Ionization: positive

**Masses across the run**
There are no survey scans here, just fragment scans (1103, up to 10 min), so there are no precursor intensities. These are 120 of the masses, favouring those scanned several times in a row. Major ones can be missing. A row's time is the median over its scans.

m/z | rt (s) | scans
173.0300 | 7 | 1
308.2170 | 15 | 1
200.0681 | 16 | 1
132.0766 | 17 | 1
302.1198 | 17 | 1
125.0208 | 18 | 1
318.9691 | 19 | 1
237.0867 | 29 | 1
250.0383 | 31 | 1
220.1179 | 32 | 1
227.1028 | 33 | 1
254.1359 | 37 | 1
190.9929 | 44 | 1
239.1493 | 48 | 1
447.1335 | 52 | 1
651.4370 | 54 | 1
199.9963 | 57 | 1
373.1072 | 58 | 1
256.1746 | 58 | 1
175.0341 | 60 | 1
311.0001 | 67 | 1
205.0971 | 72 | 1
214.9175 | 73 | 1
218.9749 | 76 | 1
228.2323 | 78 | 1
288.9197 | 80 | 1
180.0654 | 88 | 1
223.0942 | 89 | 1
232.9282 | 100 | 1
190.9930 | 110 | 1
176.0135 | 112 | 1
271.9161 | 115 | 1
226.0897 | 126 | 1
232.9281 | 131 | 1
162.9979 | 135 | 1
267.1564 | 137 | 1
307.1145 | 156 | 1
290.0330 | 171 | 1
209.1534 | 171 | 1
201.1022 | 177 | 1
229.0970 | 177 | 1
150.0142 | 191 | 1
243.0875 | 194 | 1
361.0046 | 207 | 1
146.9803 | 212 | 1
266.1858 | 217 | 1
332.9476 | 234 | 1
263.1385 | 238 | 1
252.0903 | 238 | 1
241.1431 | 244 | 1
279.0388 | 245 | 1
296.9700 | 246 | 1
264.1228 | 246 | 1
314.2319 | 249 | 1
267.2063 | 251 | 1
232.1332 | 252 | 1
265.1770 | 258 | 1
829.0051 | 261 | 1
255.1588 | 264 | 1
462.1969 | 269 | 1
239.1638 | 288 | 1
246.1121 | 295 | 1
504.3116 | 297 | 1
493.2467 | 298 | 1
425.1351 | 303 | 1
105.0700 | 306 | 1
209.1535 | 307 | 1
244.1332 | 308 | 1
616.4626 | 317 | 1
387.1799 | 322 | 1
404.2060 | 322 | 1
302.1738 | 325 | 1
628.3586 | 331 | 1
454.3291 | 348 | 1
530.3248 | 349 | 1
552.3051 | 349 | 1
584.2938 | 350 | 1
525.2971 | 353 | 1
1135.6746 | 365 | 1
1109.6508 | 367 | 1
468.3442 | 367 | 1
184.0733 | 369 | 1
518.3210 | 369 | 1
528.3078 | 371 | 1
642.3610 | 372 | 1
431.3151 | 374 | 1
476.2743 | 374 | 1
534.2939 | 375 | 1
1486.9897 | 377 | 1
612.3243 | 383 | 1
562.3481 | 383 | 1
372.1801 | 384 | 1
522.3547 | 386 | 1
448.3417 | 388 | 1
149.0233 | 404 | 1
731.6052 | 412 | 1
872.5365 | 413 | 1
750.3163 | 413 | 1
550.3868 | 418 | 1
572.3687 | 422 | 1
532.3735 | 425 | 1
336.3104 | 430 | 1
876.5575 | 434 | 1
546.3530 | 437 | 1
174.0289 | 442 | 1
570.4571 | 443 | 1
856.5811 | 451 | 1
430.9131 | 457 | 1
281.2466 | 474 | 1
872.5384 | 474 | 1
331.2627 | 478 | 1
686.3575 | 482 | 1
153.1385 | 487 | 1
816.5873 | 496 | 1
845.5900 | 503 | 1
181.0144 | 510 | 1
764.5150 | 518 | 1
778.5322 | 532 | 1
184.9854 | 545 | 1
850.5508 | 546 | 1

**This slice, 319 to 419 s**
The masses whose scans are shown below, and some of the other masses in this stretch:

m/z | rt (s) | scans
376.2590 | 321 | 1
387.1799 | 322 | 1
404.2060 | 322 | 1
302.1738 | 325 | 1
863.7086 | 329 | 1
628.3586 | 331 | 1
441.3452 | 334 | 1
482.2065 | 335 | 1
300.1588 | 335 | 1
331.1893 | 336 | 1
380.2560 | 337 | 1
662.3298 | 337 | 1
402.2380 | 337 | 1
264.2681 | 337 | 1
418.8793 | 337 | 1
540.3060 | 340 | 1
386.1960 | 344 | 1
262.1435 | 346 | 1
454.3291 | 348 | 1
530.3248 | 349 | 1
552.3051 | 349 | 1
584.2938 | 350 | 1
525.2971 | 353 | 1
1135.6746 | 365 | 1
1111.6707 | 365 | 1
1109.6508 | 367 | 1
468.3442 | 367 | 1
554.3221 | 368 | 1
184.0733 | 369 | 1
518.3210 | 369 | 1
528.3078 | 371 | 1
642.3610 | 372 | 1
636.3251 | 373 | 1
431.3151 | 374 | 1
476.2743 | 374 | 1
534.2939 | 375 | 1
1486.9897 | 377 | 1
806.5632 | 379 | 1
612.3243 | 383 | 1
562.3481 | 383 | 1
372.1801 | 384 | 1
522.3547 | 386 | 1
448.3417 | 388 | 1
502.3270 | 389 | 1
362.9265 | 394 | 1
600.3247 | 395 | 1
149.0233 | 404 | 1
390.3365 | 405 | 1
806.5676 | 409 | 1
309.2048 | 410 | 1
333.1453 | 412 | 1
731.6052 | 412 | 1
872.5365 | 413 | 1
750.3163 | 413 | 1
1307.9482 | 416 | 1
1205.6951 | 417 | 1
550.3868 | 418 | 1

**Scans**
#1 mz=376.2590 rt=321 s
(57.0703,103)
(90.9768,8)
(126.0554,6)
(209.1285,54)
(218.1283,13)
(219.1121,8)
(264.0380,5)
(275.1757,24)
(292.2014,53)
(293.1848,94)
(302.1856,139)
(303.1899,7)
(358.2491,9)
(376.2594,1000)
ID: Ion formula C21H34N3O3+; adduct and structure open. Class: Benzene and substituted derivatives.
Peak formulas, by exact mass:
- 57.0703 = C4H9+
- 126.0554 = C6H8NO2+
- 209.1285 = C11H17N2O2+
- 218.1283 = C12H16N3O+
- 219.1121 = C12H15N2O2+
- 275.1757 = C16H23N2O2+
- 292.2014 = C16H26N3O2+
- 293.1848 = C16H25N2O3+
- 302.1856 = C17H24N3O2+
- 358.2491 = C21H32N3O2+
- 376.2594 = precursor

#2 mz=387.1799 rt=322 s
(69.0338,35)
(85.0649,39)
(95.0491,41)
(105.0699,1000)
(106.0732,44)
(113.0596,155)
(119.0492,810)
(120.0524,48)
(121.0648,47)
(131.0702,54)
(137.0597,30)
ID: Ion formula C22H27O6+; adduct and structure open.
Peak formulas, by exact mass:
- 95.0491 = C6H7O+
- 105.0699 = C8H9+
- 113.0596 = C6H9O2+
- 119.0492 = C8H7O+
- 121.0648 = C8H9O+
- 131.0702 = C6H11O3+

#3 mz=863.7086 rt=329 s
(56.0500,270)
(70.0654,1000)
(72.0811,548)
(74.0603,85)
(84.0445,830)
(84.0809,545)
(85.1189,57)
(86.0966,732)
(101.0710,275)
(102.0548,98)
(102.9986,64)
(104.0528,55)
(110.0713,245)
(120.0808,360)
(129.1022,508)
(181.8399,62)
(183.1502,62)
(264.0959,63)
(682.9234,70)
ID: Low-mass fragments fit 129.1022 C6H13N2O+, 120.0808 C8H10N+, 110.0713 C5H8N3+, 102.0548 C4H8NO2+, 101.0710 C4H9N2O+, 86.0966 C5H12N+, 84.0809 C5H10N+, 84.0445 C4H6NO+, 74.0603 C3H8NO+, 72.0811 C4H10N+, 70.0654 C4H8N+, 56.0500 C3H6N+. Commonly read as 120.0808 (phenylalanine immonium), 110.0713 (histidine immonium), 86.0966 (leucine or isoleucine immonium), though other structures fit.

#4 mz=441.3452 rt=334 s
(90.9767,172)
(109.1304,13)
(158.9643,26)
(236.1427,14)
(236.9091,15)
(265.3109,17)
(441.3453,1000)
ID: Ion formula C26H46N2NaO2+; adduct and structure open. This ion alone may not settle the call.

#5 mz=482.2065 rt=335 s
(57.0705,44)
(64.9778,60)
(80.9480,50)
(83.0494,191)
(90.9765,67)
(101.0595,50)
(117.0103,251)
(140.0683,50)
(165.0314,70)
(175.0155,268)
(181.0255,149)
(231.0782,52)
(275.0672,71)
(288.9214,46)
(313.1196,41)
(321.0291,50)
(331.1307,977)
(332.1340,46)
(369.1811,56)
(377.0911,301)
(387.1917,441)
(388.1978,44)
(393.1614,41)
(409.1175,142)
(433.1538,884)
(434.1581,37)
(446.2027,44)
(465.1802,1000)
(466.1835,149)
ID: Ion formula probably C20H38NO8P2+.
Peak formulas, by exact mass:
- 57.0705 = C4H9+
- 83.0494 = C5H7O+
- 101.0595 = C5H9O2+
- 165.0314 = C5H10O4P+
- 175.0155 = C6H8O4P+
- 181.0255 = C5H10O5P+
- 231.0782 = C10H16O4P+
- 313.1196 = C15H22O5P+
- 409.1175 = C16H27O8P2+
- 433.1538 = C19H31O7P2+
- 465.1802 = C20H35O8P2+

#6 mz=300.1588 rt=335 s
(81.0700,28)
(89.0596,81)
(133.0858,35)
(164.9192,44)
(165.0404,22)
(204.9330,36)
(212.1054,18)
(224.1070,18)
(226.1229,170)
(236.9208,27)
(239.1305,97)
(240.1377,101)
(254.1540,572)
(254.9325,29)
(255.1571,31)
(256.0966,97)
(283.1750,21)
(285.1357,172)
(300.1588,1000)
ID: Best formula C18H21NO3 as [M+H]+; not identified further.
Peak formulas, by exact mass:
- 81.0700 = C6H9+
- 226.1229 = C15H16NO+
- 239.1305 = C16H17NO+•
- 240.1377 = C16H18NO+
- 254.1540 = C17H20NO+
- 256.0966 = C15H14NO3+
- 285.1357 = C17H19NO3+•
- 300.1588 = precursor

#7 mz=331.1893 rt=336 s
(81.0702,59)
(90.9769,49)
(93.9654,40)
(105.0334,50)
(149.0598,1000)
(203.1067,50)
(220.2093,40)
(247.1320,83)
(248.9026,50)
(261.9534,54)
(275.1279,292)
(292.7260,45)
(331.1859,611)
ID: Tentative formulas, best first: C20H27O4+ 0.39. Neutral losses: C4H8 to 275.1279. Low-mass fragments fit 81.0702 C6H9+.

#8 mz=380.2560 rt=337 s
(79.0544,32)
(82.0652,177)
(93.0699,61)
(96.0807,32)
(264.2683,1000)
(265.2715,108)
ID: C18H38NO5P, seen as [M+H]+: SPBP 18:1;O2. Belongs to sphingoid base phosphate.
Peak formulas, by exact mass:
- 79.0544 = C6H7+
- 82.0652 = C5H8N+
- 93.0699 = C7H9+
- 96.0807 = C6H10N+

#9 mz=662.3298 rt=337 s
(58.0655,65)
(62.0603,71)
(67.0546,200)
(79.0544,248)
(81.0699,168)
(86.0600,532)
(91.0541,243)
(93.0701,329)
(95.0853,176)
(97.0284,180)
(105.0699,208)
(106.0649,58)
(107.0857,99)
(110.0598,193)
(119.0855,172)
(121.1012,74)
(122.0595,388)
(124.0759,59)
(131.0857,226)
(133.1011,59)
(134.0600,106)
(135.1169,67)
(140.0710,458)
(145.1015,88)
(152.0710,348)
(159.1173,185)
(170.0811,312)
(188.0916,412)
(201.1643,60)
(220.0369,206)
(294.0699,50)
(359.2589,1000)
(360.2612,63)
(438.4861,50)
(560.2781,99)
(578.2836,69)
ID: Ion formula probably C31H53NO12P+.
Possible structures for C31H52NO12P [M+H]+ (probability):
- CCC=CCC=CCC=CCC=CCC=CCCCC(=O)OC(CO)COP(=O)(O)OCCNCC1(O)OCC(O)C(O)C1O (in silico), p=0.09
- CCC=CCC=CCC=CCC=CCC=CCCCC(=O)OCC(O)COP(=O)(O)OCCNCC1(O)OCC(O)C(O)C1O (in silico), p=0.06
- other, p=0.85
Peak formulas, by exact mass:
- 58.0655 = C3H8N+
- 62.0603 = C2H8NO+
- 67.0546 = C5H7+
- 79.0544 = C6H7+
- 81.0699 = C6H9+
- 86.0600 = C4H8NO+
- 91.0541 = C7H7+
- 93.0701 = C7H9+
- 95.0853 = C7H11+
- 97.0284 = C5H5O2+
- 105.0699 = C8H9+
- 106.0649 = C7H8N+
- 107.0857 = C8H11+
- 110.0598 = C6H8NO+
- 119.0855 = C9H11+
- 121.1012 = C9H13+
- 122.0595 = C7H8NO+
- 124.0759 = C7H10NO+
- 131.0857 = C10H11+
- 133.1011 = C10H13+
- 134.0600 = C8H8NO+
- 135.1169 = C10H15+
- 140.0710 = C7H10NO2+
- 145.1015 = C11H13+
- 152.0710 = C8H10NO2+
- 159.1173 = C12H15+
- 170.0811 = C8H12NO3+
- 188.0916 = C8H14NO4+
- 201.1643 = C15H21+
- 220.0369 = C7H11NO5P+
- 359.2589 = C23H35O3+
- 560.2781 = C30H43NO7P+

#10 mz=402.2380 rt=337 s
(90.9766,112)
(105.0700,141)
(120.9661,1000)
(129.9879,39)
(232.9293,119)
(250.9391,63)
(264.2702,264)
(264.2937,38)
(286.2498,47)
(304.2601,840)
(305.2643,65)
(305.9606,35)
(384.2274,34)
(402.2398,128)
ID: Comes out with scan 8, and together they fit one molecule, C18H38NO5P, as [M+H]+ there and [M+Na]+ here. That would make the ion C18H38NNaO5P+.

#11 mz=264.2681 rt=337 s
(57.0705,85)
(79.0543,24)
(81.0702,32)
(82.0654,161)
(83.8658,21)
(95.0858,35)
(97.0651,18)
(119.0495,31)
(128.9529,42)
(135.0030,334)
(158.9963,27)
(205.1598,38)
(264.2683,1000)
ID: Low-mass fragments fit 95.0858 C7H11+, 82.0654 C5H8N+, 81.0702 C6H9+, 79.0543 C6H7+.

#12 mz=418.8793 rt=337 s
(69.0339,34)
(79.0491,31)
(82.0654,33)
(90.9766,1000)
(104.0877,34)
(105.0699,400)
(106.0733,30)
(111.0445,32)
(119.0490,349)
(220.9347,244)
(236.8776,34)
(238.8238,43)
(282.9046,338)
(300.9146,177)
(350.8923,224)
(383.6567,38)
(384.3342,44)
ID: Reads as inorganic or metal-containing ion.

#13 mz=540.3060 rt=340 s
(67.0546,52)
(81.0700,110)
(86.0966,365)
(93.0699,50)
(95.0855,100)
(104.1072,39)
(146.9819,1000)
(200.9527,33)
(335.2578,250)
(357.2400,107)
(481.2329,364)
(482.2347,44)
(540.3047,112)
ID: A weak lead: LPC 18:3, C26H48NO7P, [M+Na]+.
Peak formulas, by exact mass:
- 67.0546 = C5H7+
- 81.0700 = C6H9+
- 86.0966 = C5H12N+
- 93.0699 = C7H9+
- 95.0855 = C7H11+
- 146.9819 = C2H5NaO4P+
- 335.2578 = C21H35O3+
- 481.2329 = C23H39NaO7P+
- 540.3047 = precursor

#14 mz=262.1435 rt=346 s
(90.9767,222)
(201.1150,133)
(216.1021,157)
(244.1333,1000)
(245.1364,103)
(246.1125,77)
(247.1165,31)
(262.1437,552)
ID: Ion C15H20NO3+, likely [M+H]+ of C15H19NO3; structure open.
Possible structures for C15H19NO3 [M+H]+ (probability):
- CCN(CC)c1ccc2c(C)c(CO)c(=O)oc2c1, p=0.36
- other, p=0.64
Peak formulas, by exact mass:
- 201.1150 = C13H15NO+•
- 216.1021 = C13H14NO2+
- 244.1333 = C15H18NO2+
- 246.1125 = C14H16NO3+
- 262.1437 = precursor

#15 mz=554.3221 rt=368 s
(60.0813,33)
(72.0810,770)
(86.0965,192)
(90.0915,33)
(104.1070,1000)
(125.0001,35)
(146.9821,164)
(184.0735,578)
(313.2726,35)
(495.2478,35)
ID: Low-mass fragments fit 104.1070 C5H14NO+, 86.0965 C5H12N+, 72.0810 C4H10N+. Commonly read as 104.1070 (choline), though other structures fit.

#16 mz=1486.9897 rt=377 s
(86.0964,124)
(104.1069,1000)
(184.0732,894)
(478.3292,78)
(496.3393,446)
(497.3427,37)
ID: Low-mass fragments fit 104.1069 C5H14NO+, 86.0964 C5H12N+. Commonly read as 104.1069 (choline), though other structures fit.

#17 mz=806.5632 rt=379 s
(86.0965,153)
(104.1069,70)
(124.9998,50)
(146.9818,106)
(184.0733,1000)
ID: Low-mass fragments fit 104.1069 C5H14NO+, 86.0965 C5H12N+.

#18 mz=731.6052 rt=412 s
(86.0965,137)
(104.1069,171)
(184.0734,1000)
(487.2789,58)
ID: SM 36:1;O2, C41H83N2O6P, [M+H]+; sphingomyelin by its class-specific fragments. Sum composition; the individual chains are not resolved.
Peak formulas, by exact mass:
- 86.0965 = C5H12N+
- 104.1069 = C5H14NO+
- 184.0734 = C5H15NO4P+

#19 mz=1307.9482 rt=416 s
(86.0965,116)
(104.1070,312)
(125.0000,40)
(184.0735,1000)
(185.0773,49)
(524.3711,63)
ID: Low-mass fragments fit 104.1070 C5H14NO+, 86.0965 C5H12N+. Commonly read as 104.1070 (choline), though other structures fit.

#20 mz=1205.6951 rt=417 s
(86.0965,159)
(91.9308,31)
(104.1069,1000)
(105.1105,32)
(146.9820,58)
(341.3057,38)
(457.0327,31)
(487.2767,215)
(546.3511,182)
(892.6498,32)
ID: Low-mass fragments fit 104.1069 C5H14NO+, 86.0965 C5H12N+. Commonly read as 104.1069 (choline), 86.0965 (leucine or isoleucine immonium), though other structures fit.

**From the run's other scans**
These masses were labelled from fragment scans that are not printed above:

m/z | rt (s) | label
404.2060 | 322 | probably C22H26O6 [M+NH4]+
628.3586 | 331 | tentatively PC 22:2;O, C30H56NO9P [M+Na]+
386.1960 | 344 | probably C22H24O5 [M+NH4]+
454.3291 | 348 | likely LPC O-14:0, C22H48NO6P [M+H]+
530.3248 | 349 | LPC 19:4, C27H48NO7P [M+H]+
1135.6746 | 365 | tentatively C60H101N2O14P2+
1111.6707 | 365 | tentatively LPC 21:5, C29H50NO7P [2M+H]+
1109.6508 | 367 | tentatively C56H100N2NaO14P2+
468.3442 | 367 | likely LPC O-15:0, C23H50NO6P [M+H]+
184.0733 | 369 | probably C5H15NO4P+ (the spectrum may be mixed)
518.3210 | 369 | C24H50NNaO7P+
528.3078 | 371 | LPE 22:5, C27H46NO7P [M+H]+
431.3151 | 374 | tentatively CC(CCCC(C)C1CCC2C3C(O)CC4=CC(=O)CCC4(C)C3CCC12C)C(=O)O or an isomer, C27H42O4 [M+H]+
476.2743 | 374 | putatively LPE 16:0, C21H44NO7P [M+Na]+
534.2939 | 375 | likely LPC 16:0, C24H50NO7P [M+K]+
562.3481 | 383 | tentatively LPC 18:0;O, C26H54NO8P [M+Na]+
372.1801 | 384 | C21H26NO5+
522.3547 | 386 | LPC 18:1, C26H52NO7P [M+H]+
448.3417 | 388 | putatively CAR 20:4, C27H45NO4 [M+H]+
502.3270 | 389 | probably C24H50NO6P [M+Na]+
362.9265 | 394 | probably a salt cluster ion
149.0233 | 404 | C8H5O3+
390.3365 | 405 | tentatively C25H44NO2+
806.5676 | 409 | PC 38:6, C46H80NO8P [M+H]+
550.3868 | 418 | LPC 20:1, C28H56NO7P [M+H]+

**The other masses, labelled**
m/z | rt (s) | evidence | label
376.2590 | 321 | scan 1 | C21H34N3O3+
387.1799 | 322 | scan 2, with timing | probably [M+H]+ of the molecule that gives 404.2060 (C22H26O6)
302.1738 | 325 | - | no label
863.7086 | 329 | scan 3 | no label
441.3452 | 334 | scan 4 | probably C26H46N2NaO2+
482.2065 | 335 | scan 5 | tentatively C20H38NO8P2+
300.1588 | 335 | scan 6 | probably C18H21NO3 [M+H]+
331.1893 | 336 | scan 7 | no label
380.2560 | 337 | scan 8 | putatively SPBP 18:1;O2, C18H38NO5P [M+H]+
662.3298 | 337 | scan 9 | tentatively C31H53NO12P+
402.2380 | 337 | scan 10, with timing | probably [M+Na]+ of the molecule that gives 380.2560 (putatively SPBP 18:1;O2)
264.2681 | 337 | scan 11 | no label
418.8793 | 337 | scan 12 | probably an inorganic or metal-containing ion
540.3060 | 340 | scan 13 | tentatively LPC 18:3, C26H48NO7P [M+Na]+
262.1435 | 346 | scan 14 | probably C15H19NO3 [M+H]+
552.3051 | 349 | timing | probably [M+Na]+ of the molecule that gives 530.3248 (LPC 19:4)
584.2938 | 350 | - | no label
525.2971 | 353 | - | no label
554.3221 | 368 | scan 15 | no label
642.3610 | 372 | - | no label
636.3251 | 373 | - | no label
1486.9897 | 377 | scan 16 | no label
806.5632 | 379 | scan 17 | no label
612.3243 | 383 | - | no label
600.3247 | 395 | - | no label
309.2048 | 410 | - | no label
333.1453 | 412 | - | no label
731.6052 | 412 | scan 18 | SM 36:1;O2, C41H83N2O6P [M+H]+
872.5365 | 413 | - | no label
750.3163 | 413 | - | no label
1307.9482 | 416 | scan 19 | no label
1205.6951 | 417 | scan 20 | no label

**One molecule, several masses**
- At 322 s, 2 masses probably come from one molecule, C22H26O6: 404.2060 [M+NH4]+ and 387.1799 [M+H]+.
- At 337 s, 2 masses probably come from one molecule, putatively SPBP 18:1;O2 (C18H38NO5P): 380.2560 [M+H]+ and 402.2380 [M+Na]+.
- At 349 s, 2 masses probably come from one molecule, LPC 19:4 (C27H48NO7P): 530.3248 [M+H]+ and 552.3051 [M+Na]+.